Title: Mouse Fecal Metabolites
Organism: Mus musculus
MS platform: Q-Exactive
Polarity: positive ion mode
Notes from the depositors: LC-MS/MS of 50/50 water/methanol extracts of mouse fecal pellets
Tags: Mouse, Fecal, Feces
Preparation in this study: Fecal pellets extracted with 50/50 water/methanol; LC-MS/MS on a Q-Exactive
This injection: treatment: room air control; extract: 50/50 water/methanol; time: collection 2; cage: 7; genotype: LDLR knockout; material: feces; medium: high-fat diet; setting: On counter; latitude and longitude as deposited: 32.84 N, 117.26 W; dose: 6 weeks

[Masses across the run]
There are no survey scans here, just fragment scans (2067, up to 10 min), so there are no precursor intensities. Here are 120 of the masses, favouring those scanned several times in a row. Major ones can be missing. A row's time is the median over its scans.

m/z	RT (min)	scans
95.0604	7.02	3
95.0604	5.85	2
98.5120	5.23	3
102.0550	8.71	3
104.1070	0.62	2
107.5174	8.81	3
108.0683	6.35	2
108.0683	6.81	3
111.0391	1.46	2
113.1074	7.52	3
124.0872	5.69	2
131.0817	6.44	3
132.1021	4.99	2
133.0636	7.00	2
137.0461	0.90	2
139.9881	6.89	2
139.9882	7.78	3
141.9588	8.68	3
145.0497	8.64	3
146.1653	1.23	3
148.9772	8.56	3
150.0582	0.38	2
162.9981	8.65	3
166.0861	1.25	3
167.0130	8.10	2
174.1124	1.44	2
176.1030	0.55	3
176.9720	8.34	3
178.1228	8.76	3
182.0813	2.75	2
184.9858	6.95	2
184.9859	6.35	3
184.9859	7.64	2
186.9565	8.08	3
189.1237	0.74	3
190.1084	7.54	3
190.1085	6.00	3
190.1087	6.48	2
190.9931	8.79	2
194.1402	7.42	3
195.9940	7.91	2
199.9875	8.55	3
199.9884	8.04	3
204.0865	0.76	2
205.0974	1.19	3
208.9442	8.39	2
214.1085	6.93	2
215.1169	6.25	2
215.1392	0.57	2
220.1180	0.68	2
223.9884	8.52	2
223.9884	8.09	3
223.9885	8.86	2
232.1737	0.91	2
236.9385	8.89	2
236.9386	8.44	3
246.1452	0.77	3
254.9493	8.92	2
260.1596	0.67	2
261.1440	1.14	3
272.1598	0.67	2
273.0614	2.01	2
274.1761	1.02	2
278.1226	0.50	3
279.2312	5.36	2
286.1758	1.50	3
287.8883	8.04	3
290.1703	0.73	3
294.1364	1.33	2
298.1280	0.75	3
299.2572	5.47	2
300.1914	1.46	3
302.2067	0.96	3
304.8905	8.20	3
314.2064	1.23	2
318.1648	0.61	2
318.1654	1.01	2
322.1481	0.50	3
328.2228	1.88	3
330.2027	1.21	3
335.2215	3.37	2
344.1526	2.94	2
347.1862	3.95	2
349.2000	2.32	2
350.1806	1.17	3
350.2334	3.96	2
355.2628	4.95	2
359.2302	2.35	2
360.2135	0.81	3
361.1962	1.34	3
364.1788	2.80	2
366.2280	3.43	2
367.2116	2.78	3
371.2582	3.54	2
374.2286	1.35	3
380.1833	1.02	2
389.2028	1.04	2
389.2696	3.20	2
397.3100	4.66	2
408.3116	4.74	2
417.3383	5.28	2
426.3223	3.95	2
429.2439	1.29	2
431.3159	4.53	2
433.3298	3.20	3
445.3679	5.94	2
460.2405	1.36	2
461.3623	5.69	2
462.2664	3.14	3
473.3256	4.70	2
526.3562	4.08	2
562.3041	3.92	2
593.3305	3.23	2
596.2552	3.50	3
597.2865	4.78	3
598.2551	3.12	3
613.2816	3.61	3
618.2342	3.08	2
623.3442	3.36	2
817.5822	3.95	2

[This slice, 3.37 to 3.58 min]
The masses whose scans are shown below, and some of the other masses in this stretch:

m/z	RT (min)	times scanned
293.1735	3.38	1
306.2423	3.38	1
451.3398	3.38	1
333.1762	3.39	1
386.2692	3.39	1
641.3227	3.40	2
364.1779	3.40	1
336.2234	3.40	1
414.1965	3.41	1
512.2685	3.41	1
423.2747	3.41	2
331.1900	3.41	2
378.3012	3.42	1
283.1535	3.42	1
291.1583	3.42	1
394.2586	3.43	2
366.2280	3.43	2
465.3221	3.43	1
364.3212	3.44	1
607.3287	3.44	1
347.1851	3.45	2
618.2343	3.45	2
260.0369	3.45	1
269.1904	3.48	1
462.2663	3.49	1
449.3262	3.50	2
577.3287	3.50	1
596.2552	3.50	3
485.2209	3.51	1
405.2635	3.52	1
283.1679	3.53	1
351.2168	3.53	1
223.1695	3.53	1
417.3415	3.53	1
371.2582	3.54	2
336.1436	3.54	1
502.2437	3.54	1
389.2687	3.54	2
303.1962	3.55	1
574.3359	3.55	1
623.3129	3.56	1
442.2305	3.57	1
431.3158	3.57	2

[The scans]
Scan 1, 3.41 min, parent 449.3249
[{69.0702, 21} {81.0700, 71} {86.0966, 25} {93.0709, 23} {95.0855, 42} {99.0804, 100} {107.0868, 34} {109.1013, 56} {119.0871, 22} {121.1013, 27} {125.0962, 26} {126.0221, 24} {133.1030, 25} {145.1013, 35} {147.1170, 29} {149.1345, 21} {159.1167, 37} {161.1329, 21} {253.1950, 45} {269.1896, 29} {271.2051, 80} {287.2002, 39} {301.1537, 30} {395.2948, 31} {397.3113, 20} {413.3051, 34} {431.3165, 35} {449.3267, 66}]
Neutral losses: H2O to 431.3165, 2 H2O to 413.3051, 3 H2O to 395.2948. Small ions: 161.1329 C12H17+, 159.1167 C12H15+, 147.1170 C11H15+, 145.1013 C11H13+, 121.1013 C9H13+, 109.1013 C8H13+, 95.0855 C7H11+, 93.0709 C7H9+, 86.0966 C5H12N+, 81.0700 C6H9+, 69.0702 C5H9+. Possible markers: 86.0966 (leucine or isoleucine immonium).

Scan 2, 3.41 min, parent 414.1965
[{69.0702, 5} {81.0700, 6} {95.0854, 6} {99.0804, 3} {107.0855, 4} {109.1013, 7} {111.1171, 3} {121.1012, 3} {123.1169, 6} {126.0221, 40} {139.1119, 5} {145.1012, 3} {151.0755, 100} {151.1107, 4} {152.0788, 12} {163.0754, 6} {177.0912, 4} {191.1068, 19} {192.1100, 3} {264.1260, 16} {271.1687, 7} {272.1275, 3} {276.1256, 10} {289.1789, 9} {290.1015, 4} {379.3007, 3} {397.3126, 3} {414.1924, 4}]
Ion C20H32NO6S+, likely [M+H]+ of C20H31NO6S; structure open. This scan alone may not settle the call. Confidence 0.79.
Fragment ions:
  69.0702 = C5H9+
  81.0700 = C6H9+
  95.0854 = C7H11+
  107.0855 = C8H11+
  109.1013 = C8H13+
  123.1169 = C9H15+
  126.0221 = C2H8NO3S+
  139.1119 = C9H15O+
  151.0755 = C9H11O2+
  163.0754 = C10H11O2+
  177.0912 = C11H13O2+
  191.1068 = C12H15O2+
  264.1260 = C11H22NO4S+
  271.1687 = C18H23O2+
  276.1256 = C12H22NO4S+
  289.1789 = C18H25O3+
  414.1924 = C20H32NO6S+ precursor
Structure candidates for C20H31NO6S [M+H]+, most likely first:
  0.13 Cc1c(O)cc2c(c1C)OC(C)(CCCC(C)C(=O)NCCS(=O)(=O)O)CC2 (in silico)
  0.87 none of these

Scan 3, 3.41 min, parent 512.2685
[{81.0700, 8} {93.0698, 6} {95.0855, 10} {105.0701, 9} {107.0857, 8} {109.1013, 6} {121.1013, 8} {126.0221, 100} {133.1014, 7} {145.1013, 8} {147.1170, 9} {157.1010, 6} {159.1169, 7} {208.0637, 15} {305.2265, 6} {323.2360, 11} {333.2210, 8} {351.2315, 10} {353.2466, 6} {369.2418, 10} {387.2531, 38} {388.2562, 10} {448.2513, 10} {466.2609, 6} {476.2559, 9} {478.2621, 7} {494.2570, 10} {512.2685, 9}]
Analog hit: taurohyocholic acid | CC(CCC(=O)NCCS(=O)(=O)O)C1CCC2C3C(O)C(O)C4CC(O)CCC4(C)C3CCC12C | [M+H-2H2O]+ | delta +31.9898 | +O2. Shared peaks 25, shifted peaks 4. Ion formula C26H42NO7S+. The formula is firmer than the structure.
Fragment ions:
  81.0700 = C6H9+
  93.0698 = C7H9+
  95.0855 = C7H11+
  105.0701 = C8H9+
  107.0857 = C8H11+
  109.1013 = C8H13+
  121.1013 = C9H13+
  126.0221 = C2H8NO3S+
  133.1014 = C10H13+
  145.1013 = C11H13+
  147.1170 = C11H15+
  157.1010 = C12H13+
  159.1169 = C12H15+
  208.0637 = C7H14NO4S+
  351.2315 = C24H31O2+
  369.2418 = C24H33O3+
  387.2531 = C24H35O4+
  494.2570 = C26H40NO6S+
  512.2685 = C26H42NO7S+ precursor

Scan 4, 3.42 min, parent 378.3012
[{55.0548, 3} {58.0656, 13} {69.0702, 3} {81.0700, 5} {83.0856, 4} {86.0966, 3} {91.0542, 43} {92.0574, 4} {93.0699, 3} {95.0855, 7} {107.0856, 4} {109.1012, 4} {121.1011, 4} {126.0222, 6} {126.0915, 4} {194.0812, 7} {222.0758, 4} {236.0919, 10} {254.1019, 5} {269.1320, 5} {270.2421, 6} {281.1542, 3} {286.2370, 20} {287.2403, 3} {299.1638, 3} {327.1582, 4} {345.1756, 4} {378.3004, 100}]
Composition C23H40NO3+; not identified further. Confidence 0.96.
Fragment ions:
  55.0548 = C4H7+
  58.0656 = C3H8N+
  69.0702 = C5H9+
  81.0700 = C6H9+
  83.0856 = C6H11+
  86.0966 = C5H12N+
  91.0542 = C7H7+
  93.0699 = C7H9+
  95.0855 = C7H11+
  107.0856 = C8H11+
  109.1012 = C8H13+
  121.1011 = C9H13+
  126.0915 = C7H12NO+
  194.0812 = C10H12NO3+
  270.2421 = C16H32NO2+
  286.2370 = C16H32NO3+
  378.3004 = C23H40NO3+ precursor

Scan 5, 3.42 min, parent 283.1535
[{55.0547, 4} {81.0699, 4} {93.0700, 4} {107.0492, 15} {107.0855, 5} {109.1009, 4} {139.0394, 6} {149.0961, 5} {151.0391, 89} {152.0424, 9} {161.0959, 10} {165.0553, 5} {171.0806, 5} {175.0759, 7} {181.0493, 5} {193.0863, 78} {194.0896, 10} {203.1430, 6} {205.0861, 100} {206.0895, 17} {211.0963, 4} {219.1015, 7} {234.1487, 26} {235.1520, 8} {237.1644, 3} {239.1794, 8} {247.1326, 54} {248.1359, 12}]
Ion C15H23O5+, likely [M+H]+ of C15H22O5; structure open. Confidence 0.86.
Fragment ions:
  55.0547 = C4H7+
  107.0492 = C7H7O+
  107.0855 = C8H11+
  139.0394 = C7H7O3+
  149.0961 = C10H13O+
  151.0391 = C8H7O3+
  161.0959 = C11H13O+
  165.0553 = C9H9O3+
  171.0806 = C12H11O+
  181.0493 = C9H9O4+
  193.0863 = C11H13O3+
  203.1430 = C14H19O+
  205.0861 = C12H13O3+
  219.1015 = C13H15O3+
  247.1326 = C15H19O3+

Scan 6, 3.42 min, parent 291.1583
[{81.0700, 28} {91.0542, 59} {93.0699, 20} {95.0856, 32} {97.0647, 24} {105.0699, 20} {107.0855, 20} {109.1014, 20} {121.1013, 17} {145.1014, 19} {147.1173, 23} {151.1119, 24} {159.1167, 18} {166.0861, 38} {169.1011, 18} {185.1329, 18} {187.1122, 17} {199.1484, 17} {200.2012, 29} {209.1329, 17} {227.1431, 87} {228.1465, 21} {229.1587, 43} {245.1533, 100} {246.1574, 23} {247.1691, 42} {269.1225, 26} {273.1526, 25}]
Neutral losses: CO2 to 247.1691, CH2O2 to 245.1533, CH2O2 + H2O to 227.1431, C6H10O4 to 145.1014. Formula candidates: C17H23O4+, score 0.64. The first would be C17H22O4 as [M+H]+. If C17H23O4+: fragments: 247.1691 C16H23O2+, 245.1533 C16H21O2+, 229.1587 C16H21O+, 227.1431 C16H19O+, 209.1329 C16H17+, 199.1484 C15H19+, 187.1122 C13H15O+, 185.1329 C14H17+, 169.1011 C13H13+, 159.1167 C12H15+, 151.1119 C10H15O+, 147.1173 C11H15+, 145.1014 C11H13+, 121.1013 C9H13+, 109.1014 C8H13+, 107.0855 C8H11+, 105.0699 C8H9+, 97.0647 C6H9O+, 95.0856 C7H11+, 93.0699 C7H9+, 91.0542 C7H7+, 81.0700 C6H9+. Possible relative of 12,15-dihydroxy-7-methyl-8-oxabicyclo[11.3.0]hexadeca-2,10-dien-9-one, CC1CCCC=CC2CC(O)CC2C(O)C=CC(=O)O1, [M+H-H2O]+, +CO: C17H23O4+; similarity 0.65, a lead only.

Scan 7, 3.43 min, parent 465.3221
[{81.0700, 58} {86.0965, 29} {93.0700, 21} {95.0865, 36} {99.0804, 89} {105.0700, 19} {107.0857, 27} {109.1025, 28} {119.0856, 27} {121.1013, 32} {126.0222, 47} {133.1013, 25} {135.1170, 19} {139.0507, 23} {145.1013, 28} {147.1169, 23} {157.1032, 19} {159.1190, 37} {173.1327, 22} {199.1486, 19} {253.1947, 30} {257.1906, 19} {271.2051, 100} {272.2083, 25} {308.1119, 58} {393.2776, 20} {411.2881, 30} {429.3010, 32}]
Neutral losses: 2 H2O to 429.3010. Small ions: 173.1327 C13H17+, 147.1169 C11H15+, 145.1013 C11H13+, 135.1170 C10H15+, 133.1013 C10H13+, 121.1013 C9H13+, 119.0856 C9H11+, 107.0857 C8H11+, 105.0700 C8H9+, 95.0865 C7H11+, 93.0700 C7H9+, 86.0965 C5H12N+, 81.0700 C6H9+. Possible markers: 86.0965 (leucine or isoleucine immonium).

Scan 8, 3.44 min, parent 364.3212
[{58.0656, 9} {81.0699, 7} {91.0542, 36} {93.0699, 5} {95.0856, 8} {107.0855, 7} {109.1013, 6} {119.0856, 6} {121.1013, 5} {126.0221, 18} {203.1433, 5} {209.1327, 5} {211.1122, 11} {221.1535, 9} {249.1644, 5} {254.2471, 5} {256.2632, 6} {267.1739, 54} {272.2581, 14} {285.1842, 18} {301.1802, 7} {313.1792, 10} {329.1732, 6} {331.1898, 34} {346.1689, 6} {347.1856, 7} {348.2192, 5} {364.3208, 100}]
Composition C23H42NO2+; not identified further.

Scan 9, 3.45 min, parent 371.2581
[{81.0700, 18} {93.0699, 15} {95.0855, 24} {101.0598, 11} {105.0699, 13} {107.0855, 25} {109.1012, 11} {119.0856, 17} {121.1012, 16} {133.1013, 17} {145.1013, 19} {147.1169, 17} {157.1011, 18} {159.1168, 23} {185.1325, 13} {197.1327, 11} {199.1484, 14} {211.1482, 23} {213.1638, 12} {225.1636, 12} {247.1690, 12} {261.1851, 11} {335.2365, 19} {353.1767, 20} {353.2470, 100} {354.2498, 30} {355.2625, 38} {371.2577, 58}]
Ion C24H35O3+, likely [M+H-2H2O]+ of C24H38O5; structure open. Confidence 0.82. Likely class: Steroids and steroid derivatives.
Fragment ions:
  81.0700 = C6H9+
  93.0699 = C7H9+
  95.0855 = C7H11+
  101.0598 = C5H9O2+
  105.0699 = C8H9+
  107.0855 = C8H11+
  109.1012 = C8H13+
  119.0856 = C9H11+
  121.1012 = C9H13+
  133.1013 = C10H13+
  145.1013 = C11H13+
  147.1169 = C11H15+
  157.1011 = C12H13+
  159.1168 = C12H15+
  185.1325 = C14H17+
  197.1327 = C15H17+
  199.1484 = C15H19+
  211.1482 = C16H19+
  213.1638 = C16H21+
  225.1636 = C17H21+
  247.1690 = C16H23O2+
  261.1851 = C17H25O2+
  335.2365 = C24H31O+
  353.2470 = C24H33O2+
  371.2577 = C24H35O3+ precursor
Structure candidates for C24H38O5 [M+H-2H2O]+, most likely first:
  0.23 CC(CCC(=O)O)C1CCC2C3C(=CC(O)C12C)C1(C)CCC(O)CC1CC3O
  0.77 none of these

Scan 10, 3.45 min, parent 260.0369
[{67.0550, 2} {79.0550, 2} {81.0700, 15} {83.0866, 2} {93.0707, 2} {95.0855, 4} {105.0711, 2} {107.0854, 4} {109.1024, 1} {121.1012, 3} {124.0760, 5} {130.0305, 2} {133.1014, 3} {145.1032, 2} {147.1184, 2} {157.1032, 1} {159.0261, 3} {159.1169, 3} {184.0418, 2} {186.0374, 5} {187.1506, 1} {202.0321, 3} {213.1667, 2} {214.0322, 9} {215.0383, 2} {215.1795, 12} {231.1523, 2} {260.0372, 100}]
Neutral losses: CH2O2 to 214.0322, C2H2O3 to 186.0374. Small ions: 79.0550 C6H7+.

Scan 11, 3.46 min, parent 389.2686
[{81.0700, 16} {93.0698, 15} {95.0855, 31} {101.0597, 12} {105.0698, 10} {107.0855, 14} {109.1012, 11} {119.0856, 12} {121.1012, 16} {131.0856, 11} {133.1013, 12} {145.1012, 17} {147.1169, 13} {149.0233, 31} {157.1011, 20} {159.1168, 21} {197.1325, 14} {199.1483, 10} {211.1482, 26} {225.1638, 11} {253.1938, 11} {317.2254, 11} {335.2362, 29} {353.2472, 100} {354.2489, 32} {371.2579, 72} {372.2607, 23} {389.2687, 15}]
Comes out with scan 9, and together they fit one molecule, C24H38O5, as [M+H-2H2O]+ there and [M+H-H2O]+ here. So this ion is probably C24H37O4+.
Fragment ions:
  81.0700 = C6H9+
  93.0698 = C7H9+
  95.0855 = C7H11+
  101.0597 = C5H9O2+
  105.0698 = C8H9+
  107.0855 = C8H11+
  109.1012 = C8H13+
  119.0856 = C9H11+
  121.1012 = C9H13+
  131.0856 = C10H11+
  133.1013 = C10H13+
  145.1012 = C11H13+
  147.1169 = C11H15+
  149.0233 = C8H5O3+
  157.1011 = C12H13+
  159.1168 = C12H15+
  197.1325 = C15H17+
  199.1483 = C15H19+
  211.1482 = C16H19+
  225.1638 = C17H21+
  253.1938 = C19H25+
  317.2254 = C24H29+
  335.2362 = C24H31O+
  353.2472 = C24H33O2+
  371.2579 = C24H35O3+
  389.2687 = C24H37O4+ precursor

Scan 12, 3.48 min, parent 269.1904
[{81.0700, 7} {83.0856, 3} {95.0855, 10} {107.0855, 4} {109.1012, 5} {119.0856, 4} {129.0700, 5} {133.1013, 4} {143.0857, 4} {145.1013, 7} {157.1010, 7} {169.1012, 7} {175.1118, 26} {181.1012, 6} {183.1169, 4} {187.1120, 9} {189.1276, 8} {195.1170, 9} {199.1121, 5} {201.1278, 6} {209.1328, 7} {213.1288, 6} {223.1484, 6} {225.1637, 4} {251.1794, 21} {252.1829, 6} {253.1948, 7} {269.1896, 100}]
Composition C19H25O+; not identified further. Confidence 1.00.
Fragment ions:
  81.0700 = C6H9+
  83.0856 = C6H11+
  95.0855 = C7H11+
  107.0855 = C8H11+
  109.1012 = C8H13+
  119.0856 = C9H11+
  129.0700 = C10H9+
  133.1013 = C10H13+
  143.0857 = C11H11+
  145.1013 = C11H13+
  157.1010 = C12H13+
  169.1012 = C13H13+
  175.1118 = C12H15O+
  181.1012 = C14H13+
  183.1169 = C14H15+
  187.1120 = C13H15O+
  189.1276 = C13H17O+
  195.1170 = C15H15+
  199.1121 = C14H15O+
  201.1278 = C14H17O+
  209.1328 = C16H17+
  213.1288 = C15H17O+
  223.1484 = C17H19+
  225.1637 = C17H21+
  251.1794 = C19H23+
  269.1896 = C19H25O+ precursor

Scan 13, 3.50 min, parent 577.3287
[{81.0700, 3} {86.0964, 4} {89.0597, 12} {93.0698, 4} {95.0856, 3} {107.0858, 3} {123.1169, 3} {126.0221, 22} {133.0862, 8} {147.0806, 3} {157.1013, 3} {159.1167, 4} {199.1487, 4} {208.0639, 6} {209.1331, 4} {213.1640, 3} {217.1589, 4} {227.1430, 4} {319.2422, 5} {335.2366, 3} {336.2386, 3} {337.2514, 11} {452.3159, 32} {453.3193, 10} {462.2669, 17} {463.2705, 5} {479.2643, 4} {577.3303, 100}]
Ion formula probably C31H49N2O6S+. Confidence 0.76. Likely class: Steroids and steroid derivatives.
Fragment ions:
  81.0700 = C6H9+
  86.0964 = C5H12N+
  93.0698 = C7H9+
  95.0856 = C7H11+
  107.0858 = C8H11+
  123.1169 = C9H15+
  126.0221 = C2H8NO3S+
  147.0806 = C10H11O+
  157.1013 = C12H13+
  159.1167 = C12H15+
  199.1487 = C15H19+
  208.0639 = C7H14NO4S+
  213.1640 = C16H21+
  217.1589 = C15H21O+
  227.1430 = C16H19O+
  336.2386 = C16H34NO6+
  452.3159 = C29H42NO3+
  479.2643 = C30H39O3S+
  577.3303 = C31H49N2O6S+ precursor

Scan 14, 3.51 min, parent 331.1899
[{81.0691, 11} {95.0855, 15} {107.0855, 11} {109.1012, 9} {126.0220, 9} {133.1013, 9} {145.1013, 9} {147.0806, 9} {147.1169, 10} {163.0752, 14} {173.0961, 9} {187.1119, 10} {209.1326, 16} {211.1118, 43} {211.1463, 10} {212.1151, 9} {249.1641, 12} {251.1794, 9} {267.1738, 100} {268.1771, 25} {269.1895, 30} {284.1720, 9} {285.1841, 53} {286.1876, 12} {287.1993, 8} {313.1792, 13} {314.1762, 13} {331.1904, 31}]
Composition C20H27O4+; not identified further. Confidence 1.00.
Fragment ions:
  81.0691 = C6H9+
  95.0855 = C7H11+
  107.0855 = C8H11+
  109.1012 = C8H13+
  133.1013 = C10H13+
  145.1013 = C11H13+
  147.0806 = C10H11O+
  147.1169 = C11H15+
  163.0752 = C10H11O2+
  173.0961 = C12H13O+
  187.1119 = C13H15O+
  209.1326 = C16H17+
  211.1118 = C15H15O+
  249.1641 = C19H21+
  251.1794 = C19H23+
  267.1738 = C19H23O+
  269.1895 = C19H25O+
  285.1841 = C19H25O2+
  287.1993 = C19H27O2+
  313.1792 = C20H25O3+
  331.1904 = C20H27O4+ precursor

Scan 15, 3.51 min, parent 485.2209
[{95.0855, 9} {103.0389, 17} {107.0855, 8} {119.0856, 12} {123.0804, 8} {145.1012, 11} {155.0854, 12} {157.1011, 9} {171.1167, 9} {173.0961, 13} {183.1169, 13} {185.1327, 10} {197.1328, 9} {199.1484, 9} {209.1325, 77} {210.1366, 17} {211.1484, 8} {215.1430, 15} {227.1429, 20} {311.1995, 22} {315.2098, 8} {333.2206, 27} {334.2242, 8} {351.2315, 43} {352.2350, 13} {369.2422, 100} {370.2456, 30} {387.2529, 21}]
Ion C24H37O8S+, likely [M+H]+ of C24H36O8S; structure open. Confidence 0.87. Likely class: Steroids and steroid derivatives.
Fragment ions:
  95.0855 = C7H11+
  103.0389 = C4H7O3+
  107.0855 = C8H11+
  119.0856 = C9H11+
  123.0804 = C8H11O+
  145.1012 = C11H13+
  155.0854 = C12H11+
  157.1011 = C12H13+
  171.1167 = C13H15+
  173.0961 = C12H13O+
  183.1169 = C14H15+
  185.1327 = C14H17+
  197.1328 = C15H17+
  199.1484 = C15H19+
  209.1325 = C16H17+
  211.1484 = C16H19+
  215.1430 = C15H19O+
  227.1429 = C16H19O+
  311.1995 = C21H27O2+
  387.2529 = C24H35O4+

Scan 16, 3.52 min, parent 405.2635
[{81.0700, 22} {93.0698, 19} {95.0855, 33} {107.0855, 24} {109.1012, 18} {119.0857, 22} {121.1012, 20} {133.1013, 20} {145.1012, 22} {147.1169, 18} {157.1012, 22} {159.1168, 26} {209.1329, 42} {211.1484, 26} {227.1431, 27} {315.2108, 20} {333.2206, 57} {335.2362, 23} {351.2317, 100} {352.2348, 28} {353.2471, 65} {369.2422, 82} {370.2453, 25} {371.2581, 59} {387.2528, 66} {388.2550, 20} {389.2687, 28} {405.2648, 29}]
Composition C24H37O5+; not identified further. Confidence 0.98. Likely class: Steroids and steroid derivatives.
Fragment ions:
  81.0700 = C6H9+
  93.0698 = C7H9+
  95.0855 = C7H11+
  107.0855 = C8H11+
  109.1012 = C8H13+
  119.0857 = C9H11+
  121.1012 = C9H13+
  133.1013 = C10H13+
  145.1012 = C11H13+
  147.1169 = C11H15+
  157.1012 = C12H13+
  159.1168 = C12H15+
  209.1329 = C16H17+
  211.1484 = C16H19+
  227.1431 = C16H19O+
  315.2108 = C24H27+
  333.2206 = C24H29O+
  351.2317 = C24H31O2+
  369.2422 = C24H33O3+
  387.2528 = C24H35O4+
  405.2648 = C24H37O5+ precursor

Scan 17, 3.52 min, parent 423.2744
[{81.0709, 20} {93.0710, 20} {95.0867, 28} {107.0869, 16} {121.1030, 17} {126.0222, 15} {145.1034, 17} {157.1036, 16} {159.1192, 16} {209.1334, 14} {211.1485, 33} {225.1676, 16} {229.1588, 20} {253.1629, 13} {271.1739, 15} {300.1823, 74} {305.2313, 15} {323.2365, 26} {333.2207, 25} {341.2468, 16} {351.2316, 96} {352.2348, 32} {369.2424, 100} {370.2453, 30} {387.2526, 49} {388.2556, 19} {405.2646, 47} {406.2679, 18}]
Ion C24H39O6+, likely [M+H]+ of C24H38O6; structure open.

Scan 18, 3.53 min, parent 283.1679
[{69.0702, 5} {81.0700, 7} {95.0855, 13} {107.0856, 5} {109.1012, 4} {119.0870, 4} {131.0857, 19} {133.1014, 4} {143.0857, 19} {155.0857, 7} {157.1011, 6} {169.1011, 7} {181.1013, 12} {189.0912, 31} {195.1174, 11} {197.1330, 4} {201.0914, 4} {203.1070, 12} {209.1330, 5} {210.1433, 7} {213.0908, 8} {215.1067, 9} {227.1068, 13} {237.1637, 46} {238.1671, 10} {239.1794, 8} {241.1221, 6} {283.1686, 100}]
Composition C19H23O2+; not identified further. Confidence 0.90.
Fragment ions:
  69.0702 = C5H9+
  81.0700 = C6H9+
  95.0855 = C7H11+
  107.0856 = C8H11+
  109.1012 = C8H13+
  131.0857 = C10H11+
  133.1014 = C10H13+
  143.0857 = C11H11+
  155.0857 = C12H11+
  157.1011 = C12H13+
  169.1011 = C13H13+
  181.1013 = C14H13+
  189.0912 = C12H13O2+
  195.1174 = C15H15+
  197.1330 = C15H17+
  201.0914 = C13H13O2+
  203.1070 = C13H15O2+
  209.1330 = C16H17+
  213.0908 = C14H13O2+
  215.1067 = C14H15O2+
  227.1068 = C15H15O2+
  237.1637 = C18H21+
  239.1794 = C18H23+
  241.1221 = C16H17O2+
  283.1686 = C19H23O2+ precursor

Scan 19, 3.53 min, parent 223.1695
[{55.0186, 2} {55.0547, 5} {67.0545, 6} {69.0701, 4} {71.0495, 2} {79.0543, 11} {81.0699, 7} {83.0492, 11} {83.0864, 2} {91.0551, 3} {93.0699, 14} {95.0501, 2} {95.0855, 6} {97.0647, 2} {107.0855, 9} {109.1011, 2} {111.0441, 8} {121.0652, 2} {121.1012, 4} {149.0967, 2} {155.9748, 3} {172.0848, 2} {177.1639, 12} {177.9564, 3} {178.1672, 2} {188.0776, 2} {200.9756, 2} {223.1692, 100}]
Ion C14H23O2+, likely [M+H]+ of C14H22O2; structure open. Confidence 0.72.
Fragment ions:
  55.0186 = C3H3O+
  55.0547 = C4H7+
  67.0545 = C5H7+
  69.0701 = C5H9+
  71.0495 = C4H7O+
  79.0543 = C6H7+
  81.0699 = C6H9+
  83.0492 = C5H7O+
  83.0864 = C6H11+
  91.0551 = C7H7+
  93.0699 = C7H9+
  95.0501 = C6H7O+
  95.0855 = C7H11+
  97.0647 = C6H9O+
  107.0855 = C8H11+
  109.1011 = C8H13+
  111.0441 = C6H7O2+
  121.0652 = C8H9O+
  121.1012 = C9H13+
  149.0967 = C10H13O+
  177.1639 = C13H21+
  223.1692 = C14H23O2+ precursor

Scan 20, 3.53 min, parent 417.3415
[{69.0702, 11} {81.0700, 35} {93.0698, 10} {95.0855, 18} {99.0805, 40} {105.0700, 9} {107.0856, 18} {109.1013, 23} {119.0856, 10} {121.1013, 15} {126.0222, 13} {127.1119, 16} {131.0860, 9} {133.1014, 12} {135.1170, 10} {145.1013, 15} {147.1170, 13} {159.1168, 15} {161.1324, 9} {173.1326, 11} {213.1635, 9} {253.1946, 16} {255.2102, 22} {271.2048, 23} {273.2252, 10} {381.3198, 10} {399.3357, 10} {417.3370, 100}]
Neutral losses: 2 H2O to 381.3198. Small ions: 173.1326 C13H17+, 161.1324 C12H17+, 159.1168 C12H15+, 147.1170 C11H15+, 145.1013 C11H13+, 135.1170 C10H15+, 133.1014 C10H13+, 131.0860 C10H11+, 121.1013 C9H13+, 119.0856 C9H11+, 109.1013 C8H13+, 107.0856 C8H11+, 105.0700 C8H9+, 95.0855 C7H11+, 93.0698 C7H9+, 81.0700 C6H9+, 69.0702 C5H9+.

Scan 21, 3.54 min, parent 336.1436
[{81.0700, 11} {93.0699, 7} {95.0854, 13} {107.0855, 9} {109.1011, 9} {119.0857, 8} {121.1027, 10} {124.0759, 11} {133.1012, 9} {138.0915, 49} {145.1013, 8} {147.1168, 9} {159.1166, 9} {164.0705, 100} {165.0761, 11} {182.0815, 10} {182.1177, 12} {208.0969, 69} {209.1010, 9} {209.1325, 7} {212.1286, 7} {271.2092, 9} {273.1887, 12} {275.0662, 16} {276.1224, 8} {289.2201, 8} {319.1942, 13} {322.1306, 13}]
Small ions: 159.1166 C12H15+, 147.1168 C11H15+, 145.1013 C11H13+, 133.1012 C10H13+, 119.0857 C9H11+, 109.1011 C8H13+, 107.0855 C8H11+, 95.0854 C7H11+, 93.0699 C7H9+, 81.0700 C6H9+. Formula candidates: C17H22NO6+, score 0.47.

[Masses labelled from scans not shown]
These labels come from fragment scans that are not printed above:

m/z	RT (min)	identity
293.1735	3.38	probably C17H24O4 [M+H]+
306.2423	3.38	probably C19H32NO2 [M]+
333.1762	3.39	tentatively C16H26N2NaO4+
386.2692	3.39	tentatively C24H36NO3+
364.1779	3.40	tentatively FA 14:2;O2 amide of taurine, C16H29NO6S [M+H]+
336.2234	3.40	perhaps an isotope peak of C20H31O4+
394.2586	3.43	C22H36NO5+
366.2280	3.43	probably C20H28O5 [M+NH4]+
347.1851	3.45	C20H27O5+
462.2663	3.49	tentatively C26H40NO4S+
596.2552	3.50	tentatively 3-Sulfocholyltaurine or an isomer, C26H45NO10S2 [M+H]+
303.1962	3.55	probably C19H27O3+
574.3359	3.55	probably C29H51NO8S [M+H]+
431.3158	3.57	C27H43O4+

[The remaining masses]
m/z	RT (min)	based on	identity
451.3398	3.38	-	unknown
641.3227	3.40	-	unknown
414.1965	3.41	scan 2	probably C20H31NO6S [M+H]+
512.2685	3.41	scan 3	C26H42NO7S+
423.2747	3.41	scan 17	probably C24H38O6 [M+H]+
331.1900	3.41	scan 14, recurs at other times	C20H27O4+ (perhaps background, or a peak's tail)
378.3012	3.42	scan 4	C23H40NO3+
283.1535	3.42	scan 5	probably C15H22O5 [M+H]+
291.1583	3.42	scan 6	unknown
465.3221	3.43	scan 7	unknown
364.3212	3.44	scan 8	probably C23H42NO2+
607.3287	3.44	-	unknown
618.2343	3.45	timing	probably [M+Na]+ of the molecule that gives 596.2552 (tentatively 3-Sulfocholyltaurine or an isomer)
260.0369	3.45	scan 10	unknown
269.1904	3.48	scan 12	C19H25O+
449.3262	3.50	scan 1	unknown
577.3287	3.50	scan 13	tentatively C31H49N2O6S+
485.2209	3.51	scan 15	probably C24H36O8S [M+H]+
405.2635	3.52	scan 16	C24H37O5+
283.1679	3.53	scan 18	C19H23O2+
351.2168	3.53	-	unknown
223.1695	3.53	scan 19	probably C14H22O2 [M+H]+
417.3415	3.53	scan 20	unknown
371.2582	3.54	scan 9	probably C24H38O5 [M+H-2H2O]+
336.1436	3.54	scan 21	unknown
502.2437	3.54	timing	probably [M+NH4]+ of the molecule that gives 485.2209 (C24H36O8S)
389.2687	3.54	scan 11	C24H37O4+
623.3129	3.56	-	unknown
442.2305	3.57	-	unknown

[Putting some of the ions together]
- At 3.50 min, 2 masses probably come from one molecule, tentatively 3-Sulfocholyltaurine or an isomer (C26H45NO10S2): 596.2552 [M+H]+ and 618.2343 [M+Na]+.
- At 3.51 min, 2 masses probably come from one molecule, C24H36O8S: 485.2209 [M+H]+ and 502.2437 [M+NH4]+.